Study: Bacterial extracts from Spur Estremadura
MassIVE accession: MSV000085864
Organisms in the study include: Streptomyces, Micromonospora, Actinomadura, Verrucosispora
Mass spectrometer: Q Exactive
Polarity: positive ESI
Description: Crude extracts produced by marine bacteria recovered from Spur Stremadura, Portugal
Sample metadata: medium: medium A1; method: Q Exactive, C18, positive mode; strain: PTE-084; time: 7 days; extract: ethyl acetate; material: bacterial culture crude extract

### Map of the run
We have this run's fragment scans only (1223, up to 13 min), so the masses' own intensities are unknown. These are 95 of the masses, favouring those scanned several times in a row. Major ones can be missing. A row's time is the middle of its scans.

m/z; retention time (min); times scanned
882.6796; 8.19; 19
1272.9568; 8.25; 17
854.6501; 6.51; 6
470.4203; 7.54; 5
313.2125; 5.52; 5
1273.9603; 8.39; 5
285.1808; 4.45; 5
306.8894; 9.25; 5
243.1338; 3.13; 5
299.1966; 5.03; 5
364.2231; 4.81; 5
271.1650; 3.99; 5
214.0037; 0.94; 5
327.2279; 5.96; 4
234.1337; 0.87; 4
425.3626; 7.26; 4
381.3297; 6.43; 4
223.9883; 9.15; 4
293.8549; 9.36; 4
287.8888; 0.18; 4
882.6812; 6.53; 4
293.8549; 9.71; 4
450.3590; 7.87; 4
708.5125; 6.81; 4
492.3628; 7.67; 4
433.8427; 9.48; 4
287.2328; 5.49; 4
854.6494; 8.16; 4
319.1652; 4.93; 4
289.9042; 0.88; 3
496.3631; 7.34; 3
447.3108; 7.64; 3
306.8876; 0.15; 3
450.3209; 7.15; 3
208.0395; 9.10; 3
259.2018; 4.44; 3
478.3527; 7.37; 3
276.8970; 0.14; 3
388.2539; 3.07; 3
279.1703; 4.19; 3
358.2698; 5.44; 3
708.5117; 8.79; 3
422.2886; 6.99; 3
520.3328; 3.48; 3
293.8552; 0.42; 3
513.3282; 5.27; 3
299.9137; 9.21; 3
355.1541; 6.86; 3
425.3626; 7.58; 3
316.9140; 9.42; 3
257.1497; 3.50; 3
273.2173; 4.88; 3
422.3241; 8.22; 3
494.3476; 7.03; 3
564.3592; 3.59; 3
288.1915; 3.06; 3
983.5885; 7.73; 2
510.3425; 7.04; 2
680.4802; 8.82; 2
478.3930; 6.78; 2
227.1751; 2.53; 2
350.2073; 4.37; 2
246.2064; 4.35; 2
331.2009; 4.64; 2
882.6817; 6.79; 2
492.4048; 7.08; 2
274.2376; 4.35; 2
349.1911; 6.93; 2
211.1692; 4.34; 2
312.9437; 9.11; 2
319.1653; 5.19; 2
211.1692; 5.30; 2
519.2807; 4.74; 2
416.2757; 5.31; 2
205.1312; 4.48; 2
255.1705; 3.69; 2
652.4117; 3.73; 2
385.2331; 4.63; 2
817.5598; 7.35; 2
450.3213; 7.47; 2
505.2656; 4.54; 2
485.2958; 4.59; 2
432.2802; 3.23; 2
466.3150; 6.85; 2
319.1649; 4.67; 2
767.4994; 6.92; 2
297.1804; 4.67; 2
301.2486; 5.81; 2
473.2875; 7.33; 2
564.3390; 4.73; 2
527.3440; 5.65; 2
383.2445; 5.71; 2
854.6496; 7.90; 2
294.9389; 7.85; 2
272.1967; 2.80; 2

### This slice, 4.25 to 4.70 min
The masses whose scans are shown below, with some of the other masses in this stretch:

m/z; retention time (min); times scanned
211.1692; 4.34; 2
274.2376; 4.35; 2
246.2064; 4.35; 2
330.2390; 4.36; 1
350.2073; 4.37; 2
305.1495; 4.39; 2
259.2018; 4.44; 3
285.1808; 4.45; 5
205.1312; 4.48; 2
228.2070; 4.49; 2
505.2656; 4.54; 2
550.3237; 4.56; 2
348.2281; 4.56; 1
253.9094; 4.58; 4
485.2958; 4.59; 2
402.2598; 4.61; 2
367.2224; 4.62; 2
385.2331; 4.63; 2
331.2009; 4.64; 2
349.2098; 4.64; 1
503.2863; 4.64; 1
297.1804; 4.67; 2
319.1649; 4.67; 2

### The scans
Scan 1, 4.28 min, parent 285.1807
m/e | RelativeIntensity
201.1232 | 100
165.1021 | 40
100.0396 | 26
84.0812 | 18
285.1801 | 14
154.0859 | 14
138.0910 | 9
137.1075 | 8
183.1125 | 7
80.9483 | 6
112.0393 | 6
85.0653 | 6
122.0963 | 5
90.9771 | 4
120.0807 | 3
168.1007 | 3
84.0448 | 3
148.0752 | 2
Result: C14H25N2O4+; most likely C14H24N2O4 as [M+H]+. No structure assigned. Estimated probability 0.84.
Assigned peaks: 285.1801 C14H25N2O4+ precursor; 201.1232 C9H17N2O3+ (loss of C5H8O); 183.1125 C9H15N2O2+; 165.1021 C9H13N2O+; 154.0859 C8H12NO2+; 138.0910 C8H12NO+; 137.1075 C8H13N2+; 122.0963 C8H12N+; 112.0393 C5H6NO2+; 100.0396 C4H6NO2+; 85.0653 C5H9O+; 84.0812 C5H10N+

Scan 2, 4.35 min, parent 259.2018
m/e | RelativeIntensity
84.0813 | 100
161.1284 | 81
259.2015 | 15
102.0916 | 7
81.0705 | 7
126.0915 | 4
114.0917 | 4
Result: C13H27N2O3+; most likely C13H26N2O3 as [M+H]+. No structure assigned. Estimated probability 0.97. Class: Fatty Acyls.
Assigned peaks: 259.2015 C13H27N2O3+ precursor; 161.1284 C7H17N2O2+ (loss of C6H10O); 126.0915 C7H12NO+; 102.0916 C5H12NO+; 84.0813 C5H10N+; 81.0705 C6H9+

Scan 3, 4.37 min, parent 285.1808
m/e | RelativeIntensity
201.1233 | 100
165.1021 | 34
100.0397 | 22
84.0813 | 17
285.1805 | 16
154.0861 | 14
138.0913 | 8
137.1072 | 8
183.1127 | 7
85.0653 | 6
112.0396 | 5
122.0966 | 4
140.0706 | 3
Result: Composition C14H25N2O4+; not identified further. Estimated probability 0.97.
Assigned peaks: 285.1805 C14H25N2O4+ precursor; 201.1233 C9H17N2O3+ (loss of C5H8O); 183.1127 C9H15N2O2+; 165.1021 C9H13N2O+; 154.0861 C8H12NO2+; 138.0913 C8H12NO+; 137.1072 C8H13N2+; 112.0396 C5H6NO2+; 100.0397 C4H6NO2+; 85.0653 C5H9O+; 84.0813 C5H10N+

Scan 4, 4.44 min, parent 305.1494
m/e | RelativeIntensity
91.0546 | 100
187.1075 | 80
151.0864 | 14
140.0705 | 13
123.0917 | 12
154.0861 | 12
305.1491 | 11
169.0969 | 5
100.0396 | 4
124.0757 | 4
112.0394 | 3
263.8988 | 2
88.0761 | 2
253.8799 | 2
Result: C16H21N2O4+; most likely C16H20N2O4 as [M+H]+. No structure assigned. Estimated probability 0.75.
Assigned peaks: 305.1491 C16H21N2O4+ precursor; 187.1075 C8H15N2O3+; 169.0969 C8H13N2O2+; 154.0861 C8H12NO2+; 151.0864 C8H11N2O+; 140.0705 C7H10NO2+; 123.0917 C7H11N2+; 100.0396 C4H6NO2+; 91.0546 C7H7+

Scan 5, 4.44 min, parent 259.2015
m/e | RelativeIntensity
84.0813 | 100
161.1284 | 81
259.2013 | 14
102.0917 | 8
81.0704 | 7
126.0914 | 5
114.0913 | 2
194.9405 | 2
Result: C13H27N2O3+; most likely C13H26N2O3 as [M+H]+. No structure assigned. Estimated probability 0.97. Class: Fatty Acyls.
Assigned peaks: 259.2013 C13H27N2O3+ precursor; 161.1284 C7H17N2O2+ (loss of C6H10O); 126.0914 C7H12NO+; 102.0917 C5H12NO+; 84.0813 C5H10N+; 81.0704 C6H9+

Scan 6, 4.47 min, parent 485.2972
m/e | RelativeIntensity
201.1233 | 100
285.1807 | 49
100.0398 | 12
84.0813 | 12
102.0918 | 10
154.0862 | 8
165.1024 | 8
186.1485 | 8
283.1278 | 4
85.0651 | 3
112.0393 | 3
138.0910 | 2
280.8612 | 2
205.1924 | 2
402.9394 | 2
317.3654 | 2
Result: Tentative composition C23H41N4O7+. Estimated probability 0.81.
Assigned peaks: 285.1807 C14H25N2O4+; 201.1233 C9H17N2O3+; 186.1485 C10H20NO2+; 165.1024 C9H13N2O+; 154.0862 C8H12NO2+; 102.0918 C5H12NO+; 100.0398 C4H6NO2+; 84.0813 C5H10N+

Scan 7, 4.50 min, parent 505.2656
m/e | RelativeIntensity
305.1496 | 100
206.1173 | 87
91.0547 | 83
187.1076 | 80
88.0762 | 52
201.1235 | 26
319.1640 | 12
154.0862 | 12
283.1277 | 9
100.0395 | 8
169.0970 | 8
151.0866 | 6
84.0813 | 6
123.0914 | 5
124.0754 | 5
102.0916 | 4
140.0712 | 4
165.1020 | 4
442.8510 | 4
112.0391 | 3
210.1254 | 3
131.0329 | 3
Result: C25H37N4O7+; most likely C25H36N4O7 as [M+H]+. No structure assigned. Estimated probability 0.83.
Assigned peaks: 305.1496 C16H21N2O4+; 206.1173 C12H16NO2+; 201.1235 C9H17N2O3+; 187.1076 C8H15N2O3+; 169.0970 C8H13N2O2+; 165.1020 C9H13N2O+; 154.0862 C8H12NO2+; 151.0866 C8H11N2O+; 140.0712 C7H10NO2+; 124.0754 C7H10NO+; 123.0914 C7H11N2+; 102.0916 C5H12NO+; 100.0395 C4H6NO2+; 91.0547 C7H7+; 88.0762 C4H10NO+; 84.0813 C5H10N+

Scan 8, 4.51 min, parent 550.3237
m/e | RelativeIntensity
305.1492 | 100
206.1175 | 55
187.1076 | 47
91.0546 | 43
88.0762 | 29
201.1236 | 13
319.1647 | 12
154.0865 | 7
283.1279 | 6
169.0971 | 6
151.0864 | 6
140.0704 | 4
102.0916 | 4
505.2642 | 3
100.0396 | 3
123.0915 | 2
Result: Tentative composition C27H44N5O7+. Estimated probability 0.81.
Assigned peaks: 206.1175 C12H16NO2+; 201.1236 C9H17N2O3+; 187.1076 C8H15N2O3+; 169.0971 C8H13N2O2+; 154.0865 C8H12NO2+; 151.0864 C8H11N2O+; 91.0546 C7H7+; 88.0762 C4H10NO+

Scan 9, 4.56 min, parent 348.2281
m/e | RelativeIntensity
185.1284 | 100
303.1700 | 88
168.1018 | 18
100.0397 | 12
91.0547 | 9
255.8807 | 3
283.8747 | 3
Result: Tentative composition C19H30N3O3+. Another ion of the same compound would help confirm this. Estimated probability 0.74.
Assigned peaks: 303.1700 C17H23N2O3+ (loss of C2H7N); 185.1284 C9H17N2O2+; 168.1018 C9H14NO2+; 100.0397 C4H6NO2+; 91.0547 C7H7+

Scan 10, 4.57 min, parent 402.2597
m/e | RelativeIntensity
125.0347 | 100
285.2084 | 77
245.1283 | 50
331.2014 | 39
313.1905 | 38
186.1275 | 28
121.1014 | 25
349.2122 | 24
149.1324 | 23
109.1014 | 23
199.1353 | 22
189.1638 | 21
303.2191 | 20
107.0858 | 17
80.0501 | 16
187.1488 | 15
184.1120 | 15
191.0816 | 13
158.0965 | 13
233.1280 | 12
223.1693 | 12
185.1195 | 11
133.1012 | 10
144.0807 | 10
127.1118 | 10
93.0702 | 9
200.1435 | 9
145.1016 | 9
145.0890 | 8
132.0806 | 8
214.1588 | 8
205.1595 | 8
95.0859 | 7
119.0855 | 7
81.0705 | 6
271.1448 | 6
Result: [M+NH4]+ of C19H32N2O6; a weak lead is Heronapyrrole B, CC(=CCCC(C)(O)C(O)Cc1c[nH]c([N+](=O)[O-])c1)CCC(O)C(C)(C)O or something close to it. Estimated probability 0.50.
Assigned peaks: 349.2122 C19H29N2O4+ (loss of 2 H2O + NH3); 331.2014 C19H27N2O3+; 313.1905 C19H25N2O2+; 271.1448 C16H19N2O2+; 223.1693 C14H23O2+; 214.1588 C15H20N+; 205.1595 C14H21O+; 200.1435 C14H18N+; 199.1353 C14H17N+•; 191.0816 C10H11N2O2+; 189.1638 C14H21+; 187.1488 C14H19+; 186.1275 C13H16N+; 185.1195 C13H15N+•; 184.1120 C13H14N+; 158.0965 C11H12N+; 149.1324 C11H17+; 145.1016 C11H13+; 144.0807 C10H10N+; 133.1012 C10H13+; 132.0806 C9H10N+; 127.1118 C8H15O+; 125.0347 C5H5N2O2+; 121.1014 C9H13+; 119.0855 C9H11+; 109.1014 C8H13+; 107.0858 C8H11+; 95.0859 C7H11+; 93.0702 C7H9+; 81.0705 C6H9+; 80.0501 C5H6N+
Possible structures for C19H32N2O6 [M+NH4]+ (probability): Heronapyrrole B, CC(=CCCC(C)(O)C(O)Cc1c[nH]c([N+](=O)[O-])c1)CCC(O)C(C)(C)O (0.26); CC(=CCc1c[nH]c([N+](=O)[O-])c1)CCC(O)C(C)(O)CCC(O)C(C)(C)O (in silico) (0.04); not listed (0.70)

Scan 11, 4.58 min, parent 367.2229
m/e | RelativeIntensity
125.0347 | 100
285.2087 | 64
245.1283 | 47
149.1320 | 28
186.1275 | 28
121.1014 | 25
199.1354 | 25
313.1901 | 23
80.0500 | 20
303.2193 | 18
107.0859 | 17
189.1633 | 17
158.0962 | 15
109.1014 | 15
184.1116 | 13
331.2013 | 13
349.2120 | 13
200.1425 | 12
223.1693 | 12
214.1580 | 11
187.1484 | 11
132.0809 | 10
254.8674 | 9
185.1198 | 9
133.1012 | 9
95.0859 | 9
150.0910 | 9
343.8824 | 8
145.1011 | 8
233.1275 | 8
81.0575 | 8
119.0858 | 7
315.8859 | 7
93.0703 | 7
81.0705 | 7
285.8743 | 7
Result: Elutes with scan 10, and together they fit one molecule, C19H32N2O6, as [M+NH4]+ there and [M+H-H2O]+ here. That would make the ion C19H31N2O5+.
Assigned peaks: 349.2120 C19H29N2O4+ (loss of H2O); 331.2013 C19H27N2O3+ (loss of 2 H2O); 313.1901 C16H27NO5+•; 223.1693 C14H23O2+; 199.1354 C14H17N+•; 189.1633 C14H21+; 187.1484 C14H19+; 186.1275 C13H16N+; 184.1116 C13H14N+; 158.0962 C11H12N+; 150.0910 C9H12NO+; 149.1320 C11H17+; 145.1011 C11H13+; 133.1012 C10H13+; 132.0809 C9H10N+; 125.0347 C5H5N2O2+; 121.1014 C9H13+; 119.0858 C9H11+; 109.1014 C8H13+; 107.0859 C8H11+; 95.0859 C7H11+; 93.0703 C7H9+; 81.0705 C6H9+; 80.0500 C5H6N+
Possible structures for C19H30N2O5 [M+H]+ (probability): Heronapyrrole D, CC(=CCc1c[nH]c([N+](=O)[O-])c1)CCC(O)C1(C)CCC(C(C)(C)O)O1 (0.13); not listed (0.87)

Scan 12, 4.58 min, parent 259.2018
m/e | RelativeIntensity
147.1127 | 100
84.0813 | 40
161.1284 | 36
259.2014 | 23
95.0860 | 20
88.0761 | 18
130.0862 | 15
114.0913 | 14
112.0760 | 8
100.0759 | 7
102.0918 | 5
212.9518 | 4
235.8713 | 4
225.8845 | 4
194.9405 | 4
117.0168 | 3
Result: C13H27N2O3+; most likely C13H26N2O3 as [M+H]+. No structure assigned. Estimated probability 0.70. Class: Carboxylic acids and derivatives.
Assigned peaks: 259.2014 C13H27N2O3+ precursor; 161.1284 C7H17N2O2+ (loss of C6H10O); 147.1127 C6H15N2O2+; 130.0862 C6H12NO2+; 114.0913 C6H12NO+; 112.0760 C6H10NO+; 102.0918 C5H12NO+; 100.0759 C5H10NO+; 95.0860 C7H11+; 88.0761 C4H10NO+; 84.0813 C5H10N+
Possible structures for C13H26N2O3 [M+H]+ (probability): 6-amino-2-(heptanoylamino)hexanoic acid, CCCCCCC(=O)NC(CCCCN)C(=O)O (in silico) (0.06); 2-amino-6-(heptanoylamino)hexanoic acid, CCCCCCC(=O)NCCCCC(N)C(=O)O (in silico) (0.05); CCC(C)CCC(=O)NC(CCCCN)C(=O)O (in silico) (0.03); not listed (0.86)

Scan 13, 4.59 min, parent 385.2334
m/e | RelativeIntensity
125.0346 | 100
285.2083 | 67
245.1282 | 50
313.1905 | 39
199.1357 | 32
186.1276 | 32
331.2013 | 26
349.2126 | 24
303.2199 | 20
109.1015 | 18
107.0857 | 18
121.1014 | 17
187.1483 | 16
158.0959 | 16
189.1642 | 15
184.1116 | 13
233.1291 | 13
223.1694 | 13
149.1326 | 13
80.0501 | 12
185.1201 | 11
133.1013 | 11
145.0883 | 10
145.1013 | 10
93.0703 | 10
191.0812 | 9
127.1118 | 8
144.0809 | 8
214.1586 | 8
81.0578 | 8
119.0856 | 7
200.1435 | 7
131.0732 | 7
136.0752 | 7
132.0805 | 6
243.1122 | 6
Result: Appears at about the same time as scan 10, and the two masses fit one molecule, C19H32N2O6, as [M+NH4]+ there and [M+H]+ here. [M+H]+ of C19H32N2O6; a weak lead is Heronapyrrole B, CC(=CCCC(C)(O)C(O)Cc1c[nH]c([N+](=O)[O-])c1)CCC(O)C(C)(C)O or something close to it. Estimated probability 0.52. Class: Prenol lipids.
Assigned peaks: 349.2126 C19H29N2O4+ (loss of 2 H2O); 331.2013 C19H27N2O3+ (loss of 3 H2O); 313.1905 C19H25N2O2+; 223.1694 C14H23O2+; 200.1435 C14H18N+; 199.1357 C14H17N+•; 191.0812 C10H11N2O2+; 189.1642 C14H21+; 187.1483 C14H19+; 186.1276 C13H16N+; 185.1201 C13H15N+•; 184.1116 C13H14N+; 158.0959 C11H12N+; 149.1326 C11H17+; 145.1013 C11H13+; 144.0809 C10H10N+; 136.0752 C8H10NO+; 133.1013 C10H13+; 132.0805 C9H10N+; 127.1118 C8H15O+; 125.0346 C5H5N2O2+; 121.1014 C9H13+; 119.0856 C9H11+; 109.1015 C8H13+; 107.0857 C8H11+; 93.0703 C7H9+; 80.0501 C5H6N+
Possible structures for C19H32N2O6 [M+H]+ (probability): Heronapyrrole B, CC(=CCCC(C)(O)C(O)Cc1c[nH]c([N+](=O)[O-])c1)CCC(O)C(C)(C)O (0.26); CC(=CCc1c[nH]c([N+](=O)[O-])c1)CCC(O)C(C)(O)CCC(O)C(C)(C)O (in silico) (0.03); not listed (0.71)

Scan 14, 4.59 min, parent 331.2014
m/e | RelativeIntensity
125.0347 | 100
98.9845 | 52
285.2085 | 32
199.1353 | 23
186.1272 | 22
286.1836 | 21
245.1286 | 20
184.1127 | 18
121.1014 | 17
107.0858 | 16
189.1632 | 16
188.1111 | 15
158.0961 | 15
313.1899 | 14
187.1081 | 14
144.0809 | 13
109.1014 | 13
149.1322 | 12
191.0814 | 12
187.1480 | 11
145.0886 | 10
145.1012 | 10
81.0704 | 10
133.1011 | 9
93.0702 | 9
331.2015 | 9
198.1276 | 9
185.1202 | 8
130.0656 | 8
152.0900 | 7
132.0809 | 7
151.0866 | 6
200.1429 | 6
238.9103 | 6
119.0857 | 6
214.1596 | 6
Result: Tentative composition C19H27N2O3+. Estimated probability 0.78.
Assigned peaks: 331.2015 C19H27N2O3+ precursor; 245.1286 C14H17N2O2+ (loss of C5H10O); 214.1596 C15H20N+; 200.1429 C14H18N+; 199.1353 C14H17N+•; 198.1276 C14H16N+; 191.0814 C10H11N2O2+; 189.1632 C14H21+; 187.1480 C14H19+; 187.1081 C8H15N2O3+; 186.1272 C13H16N+; 184.1127 C13H14N+; 158.0961 C11H12N+; 151.0866 C8H11N2O+; 149.1322 C11H17+; 145.1012 C11H13+; 145.0886 C10H11N+•; 144.0809 C10H10N+; 133.1011 C10H13+; 132.0809 C9H10N+; 130.0656 C9H8N+; 125.0347 C5H5N2O2+; 121.1014 C9H13+; 119.0857 C9H11+; 109.1014 C8H13+; 107.0858 C8H11+; 93.0702 C7H9+; 81.0704 C6H9+

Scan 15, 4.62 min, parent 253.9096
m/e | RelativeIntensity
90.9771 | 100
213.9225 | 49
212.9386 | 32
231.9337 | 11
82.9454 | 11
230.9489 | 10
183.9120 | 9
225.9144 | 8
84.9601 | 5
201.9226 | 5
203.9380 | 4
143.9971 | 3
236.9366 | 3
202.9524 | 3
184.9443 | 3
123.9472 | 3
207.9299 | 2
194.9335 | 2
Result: Likely inorganic or metal-containing ion. Estimated probability 0.80.

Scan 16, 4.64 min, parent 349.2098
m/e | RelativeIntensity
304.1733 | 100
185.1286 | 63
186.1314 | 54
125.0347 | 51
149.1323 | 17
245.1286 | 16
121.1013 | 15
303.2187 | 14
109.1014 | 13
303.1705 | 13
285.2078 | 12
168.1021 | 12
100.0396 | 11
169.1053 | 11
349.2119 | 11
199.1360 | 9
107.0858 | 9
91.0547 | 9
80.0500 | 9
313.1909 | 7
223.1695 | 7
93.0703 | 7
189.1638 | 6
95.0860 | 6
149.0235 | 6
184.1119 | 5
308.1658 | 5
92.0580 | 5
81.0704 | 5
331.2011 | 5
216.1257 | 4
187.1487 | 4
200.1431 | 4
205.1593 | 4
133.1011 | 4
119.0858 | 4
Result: By mass alone: 149.1323 C11H17+, 125.0347 C5H5N2O2+, 121.1013 C9H13+, 109.1014 C8H13+, 107.0858 C8H11+, 100.0396 C4H6NO2+, 95.0860 C7H11+, 93.0703 C7H9+, 91.0547 C7H7+, 80.0500 C5H6N+.

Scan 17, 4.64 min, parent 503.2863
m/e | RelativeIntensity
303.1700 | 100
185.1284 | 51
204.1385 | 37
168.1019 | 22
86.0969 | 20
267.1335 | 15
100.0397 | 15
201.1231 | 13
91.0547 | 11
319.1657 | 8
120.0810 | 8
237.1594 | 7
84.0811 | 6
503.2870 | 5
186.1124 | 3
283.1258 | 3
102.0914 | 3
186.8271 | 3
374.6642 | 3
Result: By mass alone: 120.0810 C8H10N+, 100.0397 C4H6NO2+, 91.0547 C7H7+, 86.0969 C5H12N+, 84.0811 C5H10N+. Commonly read as 86.0969 (leucine or isoleucine immonium), though other structures fit. Tentative formulas, best first: C26H39N4O6+ 0.16.

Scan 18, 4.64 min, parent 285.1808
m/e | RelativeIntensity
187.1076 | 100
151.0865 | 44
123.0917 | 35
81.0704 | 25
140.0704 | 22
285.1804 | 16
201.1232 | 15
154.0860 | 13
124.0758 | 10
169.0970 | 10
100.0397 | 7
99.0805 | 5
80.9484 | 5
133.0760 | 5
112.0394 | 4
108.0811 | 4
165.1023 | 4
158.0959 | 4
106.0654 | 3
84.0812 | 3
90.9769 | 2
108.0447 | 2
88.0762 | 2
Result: Tentative composition C14H25N2O4+. Estimated probability 0.65.
Assigned peaks: 285.1804 C14H25N2O4+ precursor; 201.1232 C9H17N2O3+ (loss of C5H8O); 187.1076 C8H15N2O3+ (loss of C6H10O); 169.0970 C8H13N2O2+; 154.0860 C8H12NO2+; 151.0865 C8H11N2O+; 140.0704 C7H10NO2+; 133.0760 C8H9N2+; 124.0758 C7H10NO+; 123.0917 C7H11N2+; 112.0394 C5H6NO2+; 108.0811 C7H10N+; 100.0397 C4H6NO2+; 99.0805 C6H11O+; 81.0704 C6H9+

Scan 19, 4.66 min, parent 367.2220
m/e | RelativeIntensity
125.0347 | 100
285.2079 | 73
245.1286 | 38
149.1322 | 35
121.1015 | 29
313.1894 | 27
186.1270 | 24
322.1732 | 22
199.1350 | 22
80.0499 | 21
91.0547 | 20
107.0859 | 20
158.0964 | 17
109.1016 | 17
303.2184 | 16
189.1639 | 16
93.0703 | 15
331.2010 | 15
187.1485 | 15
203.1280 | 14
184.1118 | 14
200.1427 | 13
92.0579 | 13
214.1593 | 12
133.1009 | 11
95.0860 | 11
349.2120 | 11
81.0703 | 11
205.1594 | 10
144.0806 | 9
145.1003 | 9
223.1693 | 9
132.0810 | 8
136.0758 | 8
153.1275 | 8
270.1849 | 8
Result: Elutes with scan 10, and together they fit one molecule, C19H32N2O6, as [M+NH4]+ there and [M+H-H2O]+ here. The ion is then C19H31N2O5+.
Assigned peaks: 349.2120 C19H29N2O4+ (loss of H2O); 331.2010 C19H27N2O3+ (loss of 2 H2O); 313.1894 C16H27NO5+•; 285.2079 C16H29O4+ (loss of C3H2N2O); 270.1849 C18H24NO+; 223.1693 C14H23O2+; 214.1593 C15H20N+; 205.1594 C14H21O+; 203.1280 C10H19O4+; 189.1639 C14H21+; 187.1485 C14H19+; 184.1118 C13H14N+; 158.0964 C11H12N+; 153.1275 C10H17O+; 149.1322 C11H17+; 144.0806 C10H10N+; 136.0758 C8H10NO+; 133.1009 C10H13+; 132.0810 C9H10N+; 125.0347 C5H5N2O2+; 121.1015 C9H13+; 109.1016 C8H13+; 107.0859 C8H11+; 95.0860 C7H11+; 93.0703 C7H9+; 91.0547 C7H7+; 81.0703 C6H9+; 80.0499 C5H6N+
Possible structures for C19H30N2O5 [M+H]+ (probability): Heronapyrrole D, CC(=CCc1c[nH]c([N+](=O)[O-])c1)CCC(O)C1(C)CCC(C(C)(C)O)O1 (0.13); not listed (0.87)

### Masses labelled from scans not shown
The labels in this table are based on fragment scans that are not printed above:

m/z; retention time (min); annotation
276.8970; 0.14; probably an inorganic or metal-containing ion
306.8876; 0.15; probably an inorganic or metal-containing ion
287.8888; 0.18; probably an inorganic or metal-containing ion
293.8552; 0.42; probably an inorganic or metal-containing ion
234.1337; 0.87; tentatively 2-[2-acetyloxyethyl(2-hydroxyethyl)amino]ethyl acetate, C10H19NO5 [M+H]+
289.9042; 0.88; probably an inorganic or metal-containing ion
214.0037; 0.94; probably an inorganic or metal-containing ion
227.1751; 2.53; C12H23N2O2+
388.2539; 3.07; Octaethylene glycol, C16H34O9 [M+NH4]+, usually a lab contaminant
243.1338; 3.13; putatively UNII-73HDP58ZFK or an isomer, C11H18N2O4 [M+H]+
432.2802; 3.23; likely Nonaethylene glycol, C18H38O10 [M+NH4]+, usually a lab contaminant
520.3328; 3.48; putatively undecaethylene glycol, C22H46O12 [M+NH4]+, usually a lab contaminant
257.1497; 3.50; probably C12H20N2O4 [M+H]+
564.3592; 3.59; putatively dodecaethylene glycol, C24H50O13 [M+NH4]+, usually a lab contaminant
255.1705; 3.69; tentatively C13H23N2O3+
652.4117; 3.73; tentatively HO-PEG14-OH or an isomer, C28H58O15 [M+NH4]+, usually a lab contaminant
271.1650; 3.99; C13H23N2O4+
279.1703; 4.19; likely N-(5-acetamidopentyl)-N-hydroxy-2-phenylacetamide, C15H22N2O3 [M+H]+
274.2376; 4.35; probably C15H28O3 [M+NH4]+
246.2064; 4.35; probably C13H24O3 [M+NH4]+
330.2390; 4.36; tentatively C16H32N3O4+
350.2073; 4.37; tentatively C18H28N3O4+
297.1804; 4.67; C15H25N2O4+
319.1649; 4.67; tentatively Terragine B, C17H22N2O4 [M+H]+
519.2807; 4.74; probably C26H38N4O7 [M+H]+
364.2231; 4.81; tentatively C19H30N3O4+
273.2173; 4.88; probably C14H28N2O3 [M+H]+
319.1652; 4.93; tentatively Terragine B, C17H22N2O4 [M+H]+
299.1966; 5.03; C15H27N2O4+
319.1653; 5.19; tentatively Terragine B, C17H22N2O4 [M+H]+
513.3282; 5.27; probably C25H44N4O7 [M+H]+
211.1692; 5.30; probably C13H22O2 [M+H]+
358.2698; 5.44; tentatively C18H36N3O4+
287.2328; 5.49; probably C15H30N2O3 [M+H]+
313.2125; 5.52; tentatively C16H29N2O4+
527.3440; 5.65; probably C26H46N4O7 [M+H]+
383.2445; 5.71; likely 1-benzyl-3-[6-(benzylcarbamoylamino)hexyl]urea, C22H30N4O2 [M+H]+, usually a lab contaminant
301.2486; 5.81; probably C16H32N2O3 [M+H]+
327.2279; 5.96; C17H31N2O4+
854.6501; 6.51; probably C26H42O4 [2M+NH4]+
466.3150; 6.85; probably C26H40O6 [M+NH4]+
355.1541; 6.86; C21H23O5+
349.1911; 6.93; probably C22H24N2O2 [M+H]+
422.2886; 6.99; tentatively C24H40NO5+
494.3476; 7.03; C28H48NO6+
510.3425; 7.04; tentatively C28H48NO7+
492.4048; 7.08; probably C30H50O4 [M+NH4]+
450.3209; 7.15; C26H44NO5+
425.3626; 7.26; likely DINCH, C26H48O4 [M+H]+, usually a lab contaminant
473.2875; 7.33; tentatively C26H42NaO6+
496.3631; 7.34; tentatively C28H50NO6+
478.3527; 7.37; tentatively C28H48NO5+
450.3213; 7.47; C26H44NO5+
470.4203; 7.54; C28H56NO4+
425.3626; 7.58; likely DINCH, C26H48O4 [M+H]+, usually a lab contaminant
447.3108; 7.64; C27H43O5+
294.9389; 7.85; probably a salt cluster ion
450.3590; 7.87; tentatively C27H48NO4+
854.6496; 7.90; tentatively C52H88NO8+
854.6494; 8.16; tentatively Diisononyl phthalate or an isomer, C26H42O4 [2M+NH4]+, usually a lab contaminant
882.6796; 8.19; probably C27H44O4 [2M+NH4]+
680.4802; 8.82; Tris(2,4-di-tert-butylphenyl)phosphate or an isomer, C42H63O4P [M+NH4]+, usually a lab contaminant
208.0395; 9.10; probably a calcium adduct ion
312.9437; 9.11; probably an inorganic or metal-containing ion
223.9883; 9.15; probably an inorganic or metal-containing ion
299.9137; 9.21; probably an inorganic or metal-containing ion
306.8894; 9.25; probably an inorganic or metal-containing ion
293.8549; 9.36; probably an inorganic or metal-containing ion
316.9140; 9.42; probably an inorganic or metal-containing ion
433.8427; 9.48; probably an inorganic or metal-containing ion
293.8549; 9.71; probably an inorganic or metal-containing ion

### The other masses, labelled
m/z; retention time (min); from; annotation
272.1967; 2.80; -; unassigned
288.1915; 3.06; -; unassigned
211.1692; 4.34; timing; probably [M+H-H2O]+ of the molecule that gives 246.2064 (C13H24O3)
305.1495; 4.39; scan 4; probably C16H20N2O4 [M+H]+
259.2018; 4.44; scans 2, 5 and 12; probably C13H26N2O3 [M+H]+
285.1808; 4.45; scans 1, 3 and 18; probably C14H24N2O4 [M+H]+
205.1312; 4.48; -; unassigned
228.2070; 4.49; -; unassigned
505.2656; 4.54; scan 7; probably C25H36N4O7 [M+H]+
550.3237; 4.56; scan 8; tentatively C27H44N5O7+
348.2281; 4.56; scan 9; tentatively C19H30N3O3+
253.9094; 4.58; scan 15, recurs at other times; probably an inorganic or metal-containing ion (perhaps background, or a peak's tail)
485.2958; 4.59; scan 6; tentatively C23H41N4O7+
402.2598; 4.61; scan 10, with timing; probably [M+NH4]+ of the molecule that gives 385.2331 (tentatively Heronapyrrole B or an isomer)
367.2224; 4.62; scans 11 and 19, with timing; probably [M+H-H2O]+ of the molecule that gives 385.2331 (tentatively Heronapyrrole B or an isomer)
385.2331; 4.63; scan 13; tentatively Heronapyrrole B or an isomer, C19H32N2O6 [M+H]+
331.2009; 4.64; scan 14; tentatively C19H27N2O3+
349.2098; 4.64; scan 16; unassigned
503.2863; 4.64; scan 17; unassigned
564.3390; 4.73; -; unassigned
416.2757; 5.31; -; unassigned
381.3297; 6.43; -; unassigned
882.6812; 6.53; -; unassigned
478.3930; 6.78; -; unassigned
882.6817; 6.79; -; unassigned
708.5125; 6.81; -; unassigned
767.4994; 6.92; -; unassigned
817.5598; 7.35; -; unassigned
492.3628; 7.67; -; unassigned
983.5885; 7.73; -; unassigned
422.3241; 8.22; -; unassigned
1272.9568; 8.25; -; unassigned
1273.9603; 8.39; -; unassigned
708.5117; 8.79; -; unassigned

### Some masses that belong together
- At 4.35 min, 2 masses probably come from one molecule, C13H24O3: 246.2064 [M+NH4]+ and 211.1692 [M+H-H2O]+.
- At 4.63 min, 3 masses probably come from one molecule, tentatively Heronapyrrole B or an isomer (C19H32N2O6): 385.2331 [M+H]+, 402.2598 [M+NH4]+ and 367.2224 [M+H-H2O]+.